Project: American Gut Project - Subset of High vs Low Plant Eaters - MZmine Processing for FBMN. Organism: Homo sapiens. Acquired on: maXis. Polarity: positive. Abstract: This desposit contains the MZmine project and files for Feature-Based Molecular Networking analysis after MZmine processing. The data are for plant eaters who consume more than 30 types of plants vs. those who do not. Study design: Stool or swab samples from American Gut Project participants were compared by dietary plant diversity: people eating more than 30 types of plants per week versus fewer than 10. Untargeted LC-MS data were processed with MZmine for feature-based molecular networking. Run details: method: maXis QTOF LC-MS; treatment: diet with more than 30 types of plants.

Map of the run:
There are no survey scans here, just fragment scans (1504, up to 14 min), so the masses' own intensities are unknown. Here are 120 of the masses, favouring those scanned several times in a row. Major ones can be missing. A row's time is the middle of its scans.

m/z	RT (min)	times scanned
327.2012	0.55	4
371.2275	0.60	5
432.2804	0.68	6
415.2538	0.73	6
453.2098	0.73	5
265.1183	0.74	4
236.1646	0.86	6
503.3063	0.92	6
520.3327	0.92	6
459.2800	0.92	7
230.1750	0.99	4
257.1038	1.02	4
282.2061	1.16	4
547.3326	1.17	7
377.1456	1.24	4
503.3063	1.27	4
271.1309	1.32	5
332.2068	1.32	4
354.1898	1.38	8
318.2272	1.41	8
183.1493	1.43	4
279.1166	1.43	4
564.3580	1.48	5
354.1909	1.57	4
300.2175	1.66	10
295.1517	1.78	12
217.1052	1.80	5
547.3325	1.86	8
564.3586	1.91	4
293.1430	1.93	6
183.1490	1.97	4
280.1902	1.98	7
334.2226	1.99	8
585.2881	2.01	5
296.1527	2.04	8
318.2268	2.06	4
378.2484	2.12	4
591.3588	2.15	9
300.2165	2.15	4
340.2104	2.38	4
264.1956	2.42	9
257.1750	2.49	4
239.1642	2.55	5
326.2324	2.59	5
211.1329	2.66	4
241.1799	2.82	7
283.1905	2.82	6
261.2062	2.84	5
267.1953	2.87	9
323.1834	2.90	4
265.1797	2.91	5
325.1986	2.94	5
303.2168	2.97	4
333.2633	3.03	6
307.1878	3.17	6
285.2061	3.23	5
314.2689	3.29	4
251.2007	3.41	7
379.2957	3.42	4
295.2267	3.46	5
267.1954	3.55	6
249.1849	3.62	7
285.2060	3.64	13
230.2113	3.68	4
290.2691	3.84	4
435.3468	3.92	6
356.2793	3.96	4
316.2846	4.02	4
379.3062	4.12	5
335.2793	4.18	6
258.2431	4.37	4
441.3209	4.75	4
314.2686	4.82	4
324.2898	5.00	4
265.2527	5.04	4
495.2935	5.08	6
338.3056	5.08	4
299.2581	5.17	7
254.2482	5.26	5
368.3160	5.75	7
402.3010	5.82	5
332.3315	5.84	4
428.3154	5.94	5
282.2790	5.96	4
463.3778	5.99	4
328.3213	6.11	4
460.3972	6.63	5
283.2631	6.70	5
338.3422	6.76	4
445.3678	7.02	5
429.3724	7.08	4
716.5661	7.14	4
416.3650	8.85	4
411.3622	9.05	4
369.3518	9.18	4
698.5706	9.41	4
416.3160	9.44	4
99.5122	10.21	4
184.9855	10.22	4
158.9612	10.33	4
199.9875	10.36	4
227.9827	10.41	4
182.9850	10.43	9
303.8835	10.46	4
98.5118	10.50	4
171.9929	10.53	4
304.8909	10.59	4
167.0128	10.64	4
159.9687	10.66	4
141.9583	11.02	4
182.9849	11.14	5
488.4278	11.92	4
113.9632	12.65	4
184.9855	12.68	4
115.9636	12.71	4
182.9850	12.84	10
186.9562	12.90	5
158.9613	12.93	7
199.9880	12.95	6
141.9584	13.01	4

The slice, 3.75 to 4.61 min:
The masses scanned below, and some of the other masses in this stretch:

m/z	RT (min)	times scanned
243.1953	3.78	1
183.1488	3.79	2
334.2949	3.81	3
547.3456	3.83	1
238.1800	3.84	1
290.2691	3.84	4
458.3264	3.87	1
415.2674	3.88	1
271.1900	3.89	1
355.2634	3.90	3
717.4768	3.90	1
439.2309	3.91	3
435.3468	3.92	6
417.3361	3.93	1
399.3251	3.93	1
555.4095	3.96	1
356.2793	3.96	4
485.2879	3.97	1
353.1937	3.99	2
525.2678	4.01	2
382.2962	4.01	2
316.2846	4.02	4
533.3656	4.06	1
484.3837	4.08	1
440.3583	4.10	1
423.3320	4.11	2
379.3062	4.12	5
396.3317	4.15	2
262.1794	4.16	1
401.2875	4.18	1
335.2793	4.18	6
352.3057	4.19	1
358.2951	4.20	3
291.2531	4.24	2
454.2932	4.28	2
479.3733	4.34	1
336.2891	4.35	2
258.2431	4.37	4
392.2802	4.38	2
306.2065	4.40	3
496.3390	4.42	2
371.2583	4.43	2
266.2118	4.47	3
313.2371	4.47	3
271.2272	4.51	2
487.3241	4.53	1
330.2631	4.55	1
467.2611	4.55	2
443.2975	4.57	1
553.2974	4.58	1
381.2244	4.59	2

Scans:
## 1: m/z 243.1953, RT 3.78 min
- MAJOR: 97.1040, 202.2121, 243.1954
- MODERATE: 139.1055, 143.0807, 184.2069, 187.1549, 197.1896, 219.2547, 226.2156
Tentative composition C14H27O3+. The call may need more than this one scan. Some main peaks are unassigned, so the spectrum may be mixed.

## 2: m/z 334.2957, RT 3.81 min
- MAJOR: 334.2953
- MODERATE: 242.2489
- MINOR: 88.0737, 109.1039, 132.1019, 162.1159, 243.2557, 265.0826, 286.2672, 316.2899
Tentative composition C18H40NO4+. The call may need more than this one scan.

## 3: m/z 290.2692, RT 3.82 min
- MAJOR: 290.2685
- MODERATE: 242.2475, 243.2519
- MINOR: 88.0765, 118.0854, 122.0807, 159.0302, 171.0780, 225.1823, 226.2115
Composition C16H36NO3+; not identified further. A better scan would help confirm this.
Peaks:
290.2685 C16H36NO3+ precursor
242.2475 C15H32NO+ (loss of CH4O2)
122.0807 C4H12NO3+
118.0854 C5H12NO2+

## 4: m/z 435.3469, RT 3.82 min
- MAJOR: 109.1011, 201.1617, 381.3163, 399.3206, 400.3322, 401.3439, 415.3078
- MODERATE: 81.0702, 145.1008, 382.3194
Composition C27H47O4+; not identified further.

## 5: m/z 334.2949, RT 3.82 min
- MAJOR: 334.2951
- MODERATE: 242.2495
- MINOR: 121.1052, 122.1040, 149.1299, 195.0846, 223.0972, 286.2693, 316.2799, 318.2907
Tentative composition C18H40NO4+. A better scan would help confirm this.

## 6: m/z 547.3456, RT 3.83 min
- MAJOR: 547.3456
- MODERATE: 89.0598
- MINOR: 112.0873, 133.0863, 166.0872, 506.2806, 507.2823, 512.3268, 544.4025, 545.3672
Fragments with one fitting formula: 89.0598 C4H9O2+. Possible markers: 89.0598 (polyethylene glycol unit). No confident formula. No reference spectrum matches.

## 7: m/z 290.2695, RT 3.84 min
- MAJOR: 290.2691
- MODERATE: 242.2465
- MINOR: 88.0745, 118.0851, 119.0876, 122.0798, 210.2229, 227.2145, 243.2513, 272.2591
Composition C16H36NO3+; not identified further. A better scan would help confirm this.
Peaks:
290.2691 C16H36NO3+ precursor
242.2465 C15H32NO+ (loss of CH4O2)
118.0851 C5H12NO2+
88.0745 C4H10NO+

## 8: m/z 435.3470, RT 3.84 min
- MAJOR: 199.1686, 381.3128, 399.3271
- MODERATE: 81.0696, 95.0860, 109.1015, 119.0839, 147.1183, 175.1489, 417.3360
Composition C27H47O4+; not identified further.

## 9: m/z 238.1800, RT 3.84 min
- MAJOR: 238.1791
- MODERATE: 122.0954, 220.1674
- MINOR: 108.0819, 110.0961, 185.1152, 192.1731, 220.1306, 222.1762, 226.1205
Composition C14H24NO2+; not identified further.

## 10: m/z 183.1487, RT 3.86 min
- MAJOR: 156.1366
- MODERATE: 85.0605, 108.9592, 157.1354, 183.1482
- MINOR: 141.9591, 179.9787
Composition C10H19N2O+; not identified further. A better scan would help confirm this. Some main peaks are unassigned, so the spectrum may be mixed.

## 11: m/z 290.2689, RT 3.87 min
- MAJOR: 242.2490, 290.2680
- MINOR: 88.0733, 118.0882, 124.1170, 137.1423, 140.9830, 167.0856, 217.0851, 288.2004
Composition C16H36NO3+; not identified further. A better scan would help confirm this.

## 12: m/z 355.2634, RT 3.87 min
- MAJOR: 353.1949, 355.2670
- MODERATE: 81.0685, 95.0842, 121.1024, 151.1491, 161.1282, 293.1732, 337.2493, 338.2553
Composition C24H35O2+; not identified further. A better scan would help confirm this. Some main peaks are unassigned, so the spectrum may be mixed.

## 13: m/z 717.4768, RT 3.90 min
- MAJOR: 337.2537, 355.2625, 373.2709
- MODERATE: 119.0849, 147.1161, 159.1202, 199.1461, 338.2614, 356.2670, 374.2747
Fragments with one fitting formula: 147.1161 C11H15+, 119.0849 C9H11+. No confident formula. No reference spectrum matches.

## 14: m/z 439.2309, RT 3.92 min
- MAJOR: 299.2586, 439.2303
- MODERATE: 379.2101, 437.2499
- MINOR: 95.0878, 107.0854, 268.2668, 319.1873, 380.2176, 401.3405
Likely formula C21H36O8 ([M+Na]+, ion C21H36NaO8+).
Peaks:
439.2303 C21H36NaO8+ precursor
379.2101 C21H31O6+
319.1873 C17H28NaO4+
299.2586 C18H35O3+
107.0854 C8H11+

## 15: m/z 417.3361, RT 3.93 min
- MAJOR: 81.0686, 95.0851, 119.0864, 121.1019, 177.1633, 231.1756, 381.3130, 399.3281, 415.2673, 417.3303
Composition C27H45O3+; not identified further.

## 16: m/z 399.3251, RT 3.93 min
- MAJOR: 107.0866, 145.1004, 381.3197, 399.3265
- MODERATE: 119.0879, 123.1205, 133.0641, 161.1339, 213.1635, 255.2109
Tentative composition C27H43O2+.

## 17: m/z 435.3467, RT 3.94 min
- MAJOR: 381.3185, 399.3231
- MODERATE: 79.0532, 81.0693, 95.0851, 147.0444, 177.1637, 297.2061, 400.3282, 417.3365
Composition C27H47O4+; not identified further.
Peaks:
417.3365 C27H45O3+ (loss of H2O)
399.3231 C27H43O2+ (loss of 2 H2O)
297.2061 C17H29O4+
177.1637 C13H21+
147.0444 C9H7O2+
95.0851 C7H11+
81.0693 C6H9+
79.0532 C6H7+

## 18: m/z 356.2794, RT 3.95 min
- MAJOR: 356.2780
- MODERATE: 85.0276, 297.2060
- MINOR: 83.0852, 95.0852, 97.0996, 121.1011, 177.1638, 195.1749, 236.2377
Lipid: CAR 13:1 (C20H37NO4, [M+H]+). The chain is known only by its carbons and double bonds.
Peaks:
356.2780 C20H38NO4+ precursor
297.2060 C17H29O4+ (loss of C3H9N)
236.2377 C16H30N+
177.1638 C13H21+
121.1011 C9H13+
95.0852 C7H11+
85.0276 C4H5O2+
83.0852 C6H11+

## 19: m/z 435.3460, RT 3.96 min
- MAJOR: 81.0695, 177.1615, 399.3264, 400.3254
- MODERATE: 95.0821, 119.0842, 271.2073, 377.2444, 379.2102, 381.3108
Composition C27H47O4+; not identified further. Some main peaks are unassigned, so the spectrum may be mixed.

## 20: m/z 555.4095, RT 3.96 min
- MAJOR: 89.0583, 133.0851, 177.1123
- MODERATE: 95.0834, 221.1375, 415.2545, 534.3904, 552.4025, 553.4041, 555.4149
Likely formula C28H58O10 ([M+H]+, ion C28H59O10+).
Peaks:
555.4149 C28H59O10+ precursor
415.2545 C18H39O10+
221.1375 C10H21O5+
177.1123 C8H17O4+
133.0851 C6H13O3+
Possible structures for C28H58O10 [M+H]+ (probability):
OCCOCCOCCOCCOCCCCCCCCCCCCOCCOCCOCCOCCO: 0.09
CCCCCCCCCCOCCOCCOCCOCCOCCOCCOCCOCCOCCO: 0.08
something else: 0.83

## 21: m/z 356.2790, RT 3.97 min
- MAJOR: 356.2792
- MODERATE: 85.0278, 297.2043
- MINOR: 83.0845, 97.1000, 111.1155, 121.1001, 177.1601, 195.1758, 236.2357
Level 3: CAR 13:1 | C20H37NO4 | [M+H]+. Double-bond position and branching are not determined.
Peaks:
356.2792 C20H38NO4+ precursor
297.2043 C17H29O4+ (loss of C3H9N)
236.2357 C16H30N+
121.1001 C9H13+
111.1155 C8H15+
97.1000 C7H13+
85.0278 C4H5O2+
83.0845 C6H11+

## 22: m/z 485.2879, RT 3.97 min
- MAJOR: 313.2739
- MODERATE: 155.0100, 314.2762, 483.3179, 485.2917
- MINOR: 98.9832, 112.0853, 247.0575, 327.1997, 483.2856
Tentative: LPG 16:0 (C22H45O9P, [M+H]+).
Peaks:
485.2917 C22H46O9P+ precursor
313.2739 C19H37O3+
247.0575 C6H16O8P+
155.0100 C3H8O5P+

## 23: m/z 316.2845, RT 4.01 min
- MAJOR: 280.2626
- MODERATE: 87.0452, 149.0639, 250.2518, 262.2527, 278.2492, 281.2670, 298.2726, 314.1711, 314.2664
Composition C18H38NO3+; not identified further.
Peaks:
298.2726 C18H36NO2+ (loss of H2O)
280.2626 C18H34NO+ (loss of 2 H2O)
262.2527 C18H32N+ (loss of 3 H2O)
250.2518 C17H32N+
Possible structures for C18H34O3 [M+NH4]+ (probability):
FA 18:1+1O, CCCCCCCCC1OC1CCCCCCCC(=O)O: 0.26
something else: 0.74

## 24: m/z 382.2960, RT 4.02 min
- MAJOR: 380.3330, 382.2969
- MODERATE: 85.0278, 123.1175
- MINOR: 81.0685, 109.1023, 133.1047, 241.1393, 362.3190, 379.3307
Fragments with one fitting formula: 85.0278 C4H5O2+. No confident formula. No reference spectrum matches.

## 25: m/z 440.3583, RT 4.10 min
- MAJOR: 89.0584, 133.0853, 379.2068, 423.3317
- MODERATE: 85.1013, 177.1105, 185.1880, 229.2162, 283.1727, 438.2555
Tentative composition C22H50NO7+. The call may need more than this one scan.

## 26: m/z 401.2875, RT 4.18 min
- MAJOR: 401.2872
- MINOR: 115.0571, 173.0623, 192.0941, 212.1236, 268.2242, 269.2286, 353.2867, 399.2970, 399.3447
Tentative composition C20H42NaO6+. This ion alone may not settle the call.

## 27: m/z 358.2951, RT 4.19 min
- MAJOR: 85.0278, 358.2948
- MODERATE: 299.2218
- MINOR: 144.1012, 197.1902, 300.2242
Level 3: CAR 13:0 | C20H39NO4 | [M+H]+.
Peaks:
358.2948 C20H40NO4+ precursor
299.2218 C17H31O4+ (loss of C3H9N)
197.1902 C13H25O+
144.1012 C7H14NO2+
85.0278 C4H5O2+

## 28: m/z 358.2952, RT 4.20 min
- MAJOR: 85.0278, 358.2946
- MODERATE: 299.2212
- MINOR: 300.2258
Level 3: CAR 13:0 | C20H39NO4 | [M+H]+. Branching and the place of the chain on the backbone are not determined.
Peaks:
358.2946 C20H40NO4+ precursor
299.2212 C17H31O4+ (loss of C3H9N)
85.0278 C4H5O2+

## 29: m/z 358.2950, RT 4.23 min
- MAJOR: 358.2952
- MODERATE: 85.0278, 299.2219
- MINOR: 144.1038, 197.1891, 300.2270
Composition C20H40NO4+; not identified further. Class: Fatty Acyls.
Peaks:
358.2952 C20H40NO4+ precursor
299.2219 C17H31O4+ (loss of C3H9N)
197.1891 C13H25O+
85.0278 C4H5O2+

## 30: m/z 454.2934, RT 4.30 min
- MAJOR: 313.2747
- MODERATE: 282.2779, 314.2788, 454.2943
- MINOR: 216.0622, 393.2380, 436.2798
Lipid: LPE 16:0 (C21H44NO7P, [M+H]+).
Peaks:
454.2943 C21H45NO7P+ precursor
436.2798 C21H43NO6P+ (loss of H2O)
393.2380 C19H38O6P+ (loss of C2H7NO)
282.2779 C18H36NO+
216.0622 C5H15NO6P+

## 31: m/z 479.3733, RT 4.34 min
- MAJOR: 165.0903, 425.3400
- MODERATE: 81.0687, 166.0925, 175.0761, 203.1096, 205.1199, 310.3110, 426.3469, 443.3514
Tentative composition C29H51O5+. The call may need more than this one scan.
Peaks:
443.3514 C29H47O3+ (loss of 2 H2O)
426.3469 C29H46O2+•
425.3400 C29H45O2+ (loss of 3 H2O)
165.0903 C10H13O2+
81.0687 C6H9+
Possible structures for C29H50O5 [M+H]+ (probability):
Cc1c(C)c2c(c(C)c1O)CCC(C)(CCCC(C)CCCC(C)(O)CCC(O)C(C)(C)O)O2: 0.19
Cc1c(C)c2c(c(C)c1O)CCC(C)(CCCC(CO)CCCC(CO)CCCC(C)CO)O2: 0.07
CCC(O)C(O)CCC(C)(O)CCCC(C)CCCC1(C)CCc2c(C)c(O)c(C)c(C)c2O1: 0.04
something else: 0.70

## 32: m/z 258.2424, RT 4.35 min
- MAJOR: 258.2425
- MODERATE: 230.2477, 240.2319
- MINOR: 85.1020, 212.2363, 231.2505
Likely formula C15H31NO2 ([M+H]+, ion C15H32NO2+).
Peaks:
258.2425 C15H32NO2+ precursor
240.2319 C15H30NO+ (loss of H2O)
230.2477 C14H32NO+ (loss of CO)
212.2363 C14H30N+ (loss of CH2O2)

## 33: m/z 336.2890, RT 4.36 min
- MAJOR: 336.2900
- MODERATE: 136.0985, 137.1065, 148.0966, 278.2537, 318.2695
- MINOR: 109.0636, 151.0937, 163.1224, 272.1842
Tentative composition C21H38NO2+.

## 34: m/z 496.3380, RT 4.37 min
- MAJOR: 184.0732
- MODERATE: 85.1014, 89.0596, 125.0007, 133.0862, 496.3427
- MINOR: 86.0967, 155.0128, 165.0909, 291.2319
Tentative composition C24H51NO7P+.
Peaks:
496.3427 C24H51NO7P+ precursor
184.0732 C5H15NO4P+
165.0909 C10H13O2+
86.0967 C5H12N+
85.1014 C6H13+

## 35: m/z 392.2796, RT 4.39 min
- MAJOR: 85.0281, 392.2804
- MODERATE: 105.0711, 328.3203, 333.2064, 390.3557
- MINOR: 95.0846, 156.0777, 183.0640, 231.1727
Tentative composition C23H38NO4+. Class: Fatty Acyls.
Peaks:
392.2804 C23H38NO4+ precursor
333.2064 C20H29O4+ (loss of C3H9N)
231.1727 C16H23O+
183.0640 C9H11O4+
95.0846 C7H11+
85.0281 C4H5O2+

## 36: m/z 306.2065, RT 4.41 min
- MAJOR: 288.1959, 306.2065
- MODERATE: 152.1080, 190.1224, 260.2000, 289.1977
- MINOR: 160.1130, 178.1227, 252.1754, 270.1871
Composition C18H28NO3+; not identified further.
Peaks:
306.2065 C18H28NO3+ precursor
288.1959 C18H26NO2+ (loss of H2O)
260.2000 C17H26NO+ (loss of CH2O2)
190.1224 C12H16NO+
178.1227 C11H16NO+

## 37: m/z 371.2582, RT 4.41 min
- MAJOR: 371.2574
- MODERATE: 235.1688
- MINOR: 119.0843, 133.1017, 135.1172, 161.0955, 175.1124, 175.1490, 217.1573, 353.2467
C24H34O3, [M+H]+, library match (level 2). SMILES C(=O)(O)CCC(C)C1CCC2C3=CC=C4CC(=O)CCC4(C)C3CCC21C.
Peaks:
371.2574 C24H35O3+ precursor
353.2467 C24H33O2+ (loss of H2O)
235.1688 C15H23O2+
217.1573 C15H21O+
161.0955 C11H13O+
135.1172 C10H15+
133.1017 C10H13+
119.0843 C9H11+

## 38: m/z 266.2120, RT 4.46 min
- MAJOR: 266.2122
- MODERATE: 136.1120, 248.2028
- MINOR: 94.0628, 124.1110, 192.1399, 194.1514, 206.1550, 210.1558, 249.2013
Likely formula C16H27NO2 ([M+H]+, ion C16H28NO2+).

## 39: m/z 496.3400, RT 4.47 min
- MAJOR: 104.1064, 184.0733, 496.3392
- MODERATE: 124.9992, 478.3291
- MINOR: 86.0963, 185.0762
LPC 16:0, C24H50NO7P, [M+H]+; lysophosphatidylcholine by its class-specific fragments.
Peaks:
496.3392 C24H51NO7P+ precursor
478.3291 C24H49NO6P+ (loss of H2O)
184.0733 C5H15NO4P+
124.9992 C2H6O4P+
104.1064 C5H14NO+
86.0963 C5H12N+

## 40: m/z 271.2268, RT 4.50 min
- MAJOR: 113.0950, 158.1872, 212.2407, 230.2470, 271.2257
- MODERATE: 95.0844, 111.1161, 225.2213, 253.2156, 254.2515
Tentative composition C16H31O3+. The call may need more than this one scan.

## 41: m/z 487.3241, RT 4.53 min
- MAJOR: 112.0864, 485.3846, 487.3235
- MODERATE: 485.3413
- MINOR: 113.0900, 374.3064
Tentative composition C24H48NaO8+. This ion alone may not settle the call.

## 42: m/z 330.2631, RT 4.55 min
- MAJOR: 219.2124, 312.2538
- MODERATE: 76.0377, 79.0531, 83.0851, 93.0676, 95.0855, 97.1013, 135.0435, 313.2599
Composition C18H36NO4+; not identified further.
Peaks:
312.2538 C18H34NO3+ (loss of H2O)
135.0435 C8H7O2+
97.1013 C7H13+
95.0855 C7H11+
83.0851 C6H11+
79.0531 C6H7+
Possible structures for C18H35NO4 [M+H]+ (probability):
3-hydroxyhexadecanoyl glycine, CCCCCCCCCCCCCC(O)CC(=O)NCC(=O)O: 0.21
something else: 0.79

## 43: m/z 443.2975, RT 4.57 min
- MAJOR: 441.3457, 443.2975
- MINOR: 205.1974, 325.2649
Composition C22H44NaO7+; not identified further. This ion alone may not settle the call.

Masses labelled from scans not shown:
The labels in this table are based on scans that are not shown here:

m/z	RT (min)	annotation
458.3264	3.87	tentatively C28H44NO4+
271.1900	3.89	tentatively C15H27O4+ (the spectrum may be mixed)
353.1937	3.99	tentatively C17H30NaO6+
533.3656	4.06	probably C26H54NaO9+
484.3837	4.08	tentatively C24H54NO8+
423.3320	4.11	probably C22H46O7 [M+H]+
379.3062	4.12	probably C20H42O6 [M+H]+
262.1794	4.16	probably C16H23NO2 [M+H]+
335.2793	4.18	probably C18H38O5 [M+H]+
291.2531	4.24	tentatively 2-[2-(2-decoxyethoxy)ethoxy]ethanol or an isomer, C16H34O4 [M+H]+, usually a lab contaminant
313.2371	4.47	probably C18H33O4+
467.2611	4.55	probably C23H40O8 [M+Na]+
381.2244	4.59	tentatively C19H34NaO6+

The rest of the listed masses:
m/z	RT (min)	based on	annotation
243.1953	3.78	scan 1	tentatively C14H27O3+ (the spectrum may be mixed)
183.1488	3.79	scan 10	probably C10H19N2O+ (the spectrum may be mixed)
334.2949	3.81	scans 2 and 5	tentatively C18H40NO4+
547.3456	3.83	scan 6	unassigned
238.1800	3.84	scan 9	probably C14H24NO2+
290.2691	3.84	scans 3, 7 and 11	probably C16H36NO3+
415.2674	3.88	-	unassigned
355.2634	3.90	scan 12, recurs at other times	probably C24H35O2+ (the spectrum may be mixed) (perhaps background, or a peak's tail)
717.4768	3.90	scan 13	unassigned
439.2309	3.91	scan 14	probably C21H36O8 [M+Na]+
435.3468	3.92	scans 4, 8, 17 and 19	probably C27H47O4+
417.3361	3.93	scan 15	probably C27H45O3+
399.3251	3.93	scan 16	tentatively C27H43O2+
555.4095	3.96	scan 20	probably C28H58O10 [M+H]+
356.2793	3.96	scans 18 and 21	CAR 13:1, C20H37NO4 [M+H]+
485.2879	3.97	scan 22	tentatively LPG 16:0 or an isomer, C22H45O9P [M+H]+
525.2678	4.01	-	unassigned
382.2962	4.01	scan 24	unassigned
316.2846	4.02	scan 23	C18H38NO3+
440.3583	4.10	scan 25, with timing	probably [M+NH4]+ of the molecule that gives 423.3320 (C22H46O7)
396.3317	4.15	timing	probably [M+NH4]+ of the molecule that gives 379.3062 (C20H42O6)
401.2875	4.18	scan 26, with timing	probably [M+Na]+ of the molecule that gives 379.3062 (C20H42O6)
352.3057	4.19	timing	probably [M+NH4]+ of the molecule that gives 335.2793 (C18H38O5)
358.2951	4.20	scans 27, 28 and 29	CAR 13:0, C20H39NO4 [M+H]+
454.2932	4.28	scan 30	LPE 16:0, C21H44NO7P [M+H]+
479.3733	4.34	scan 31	tentatively C29H51O5+
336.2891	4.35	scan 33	tentatively C21H38NO2+
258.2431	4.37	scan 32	probably C15H31NO2 [M+H]+
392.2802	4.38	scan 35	tentatively C23H38NO4+
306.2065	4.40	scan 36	C18H28NO3+
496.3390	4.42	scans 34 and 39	LPC 16:0, C24H50NO7P [M+H]+
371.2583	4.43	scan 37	putatively CC(CCC(=O)O)C1CCC2C3=CC=C4CC(=O)CCC4(C)C3CCC21C, C24H34O3 [M+H]+
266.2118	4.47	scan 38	probably C16H27NO2 [M+H]+
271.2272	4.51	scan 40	tentatively C16H31O3+
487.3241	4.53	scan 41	tentatively C24H48NaO8+
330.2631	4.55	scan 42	C18H36NO4+
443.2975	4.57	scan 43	probably C22H44NaO7+
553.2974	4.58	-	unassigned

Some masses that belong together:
- At 4.11 min, 2 masses probably come from one molecule, C22H46O7: 423.3320 [M+H]+ and 440.3583 [M+NH4]+.
- At 4.12 min, 3 masses probably come from one molecule, C20H42O6: 379.3062 [M+H]+, 401.2875 [M+Na]+ and 396.3317 [M+NH4]+.
- At 4.18 min, 2 masses probably come from one molecule, C18H38O5: 335.2793 [M+H]+ and 352.3057 [M+NH4]+.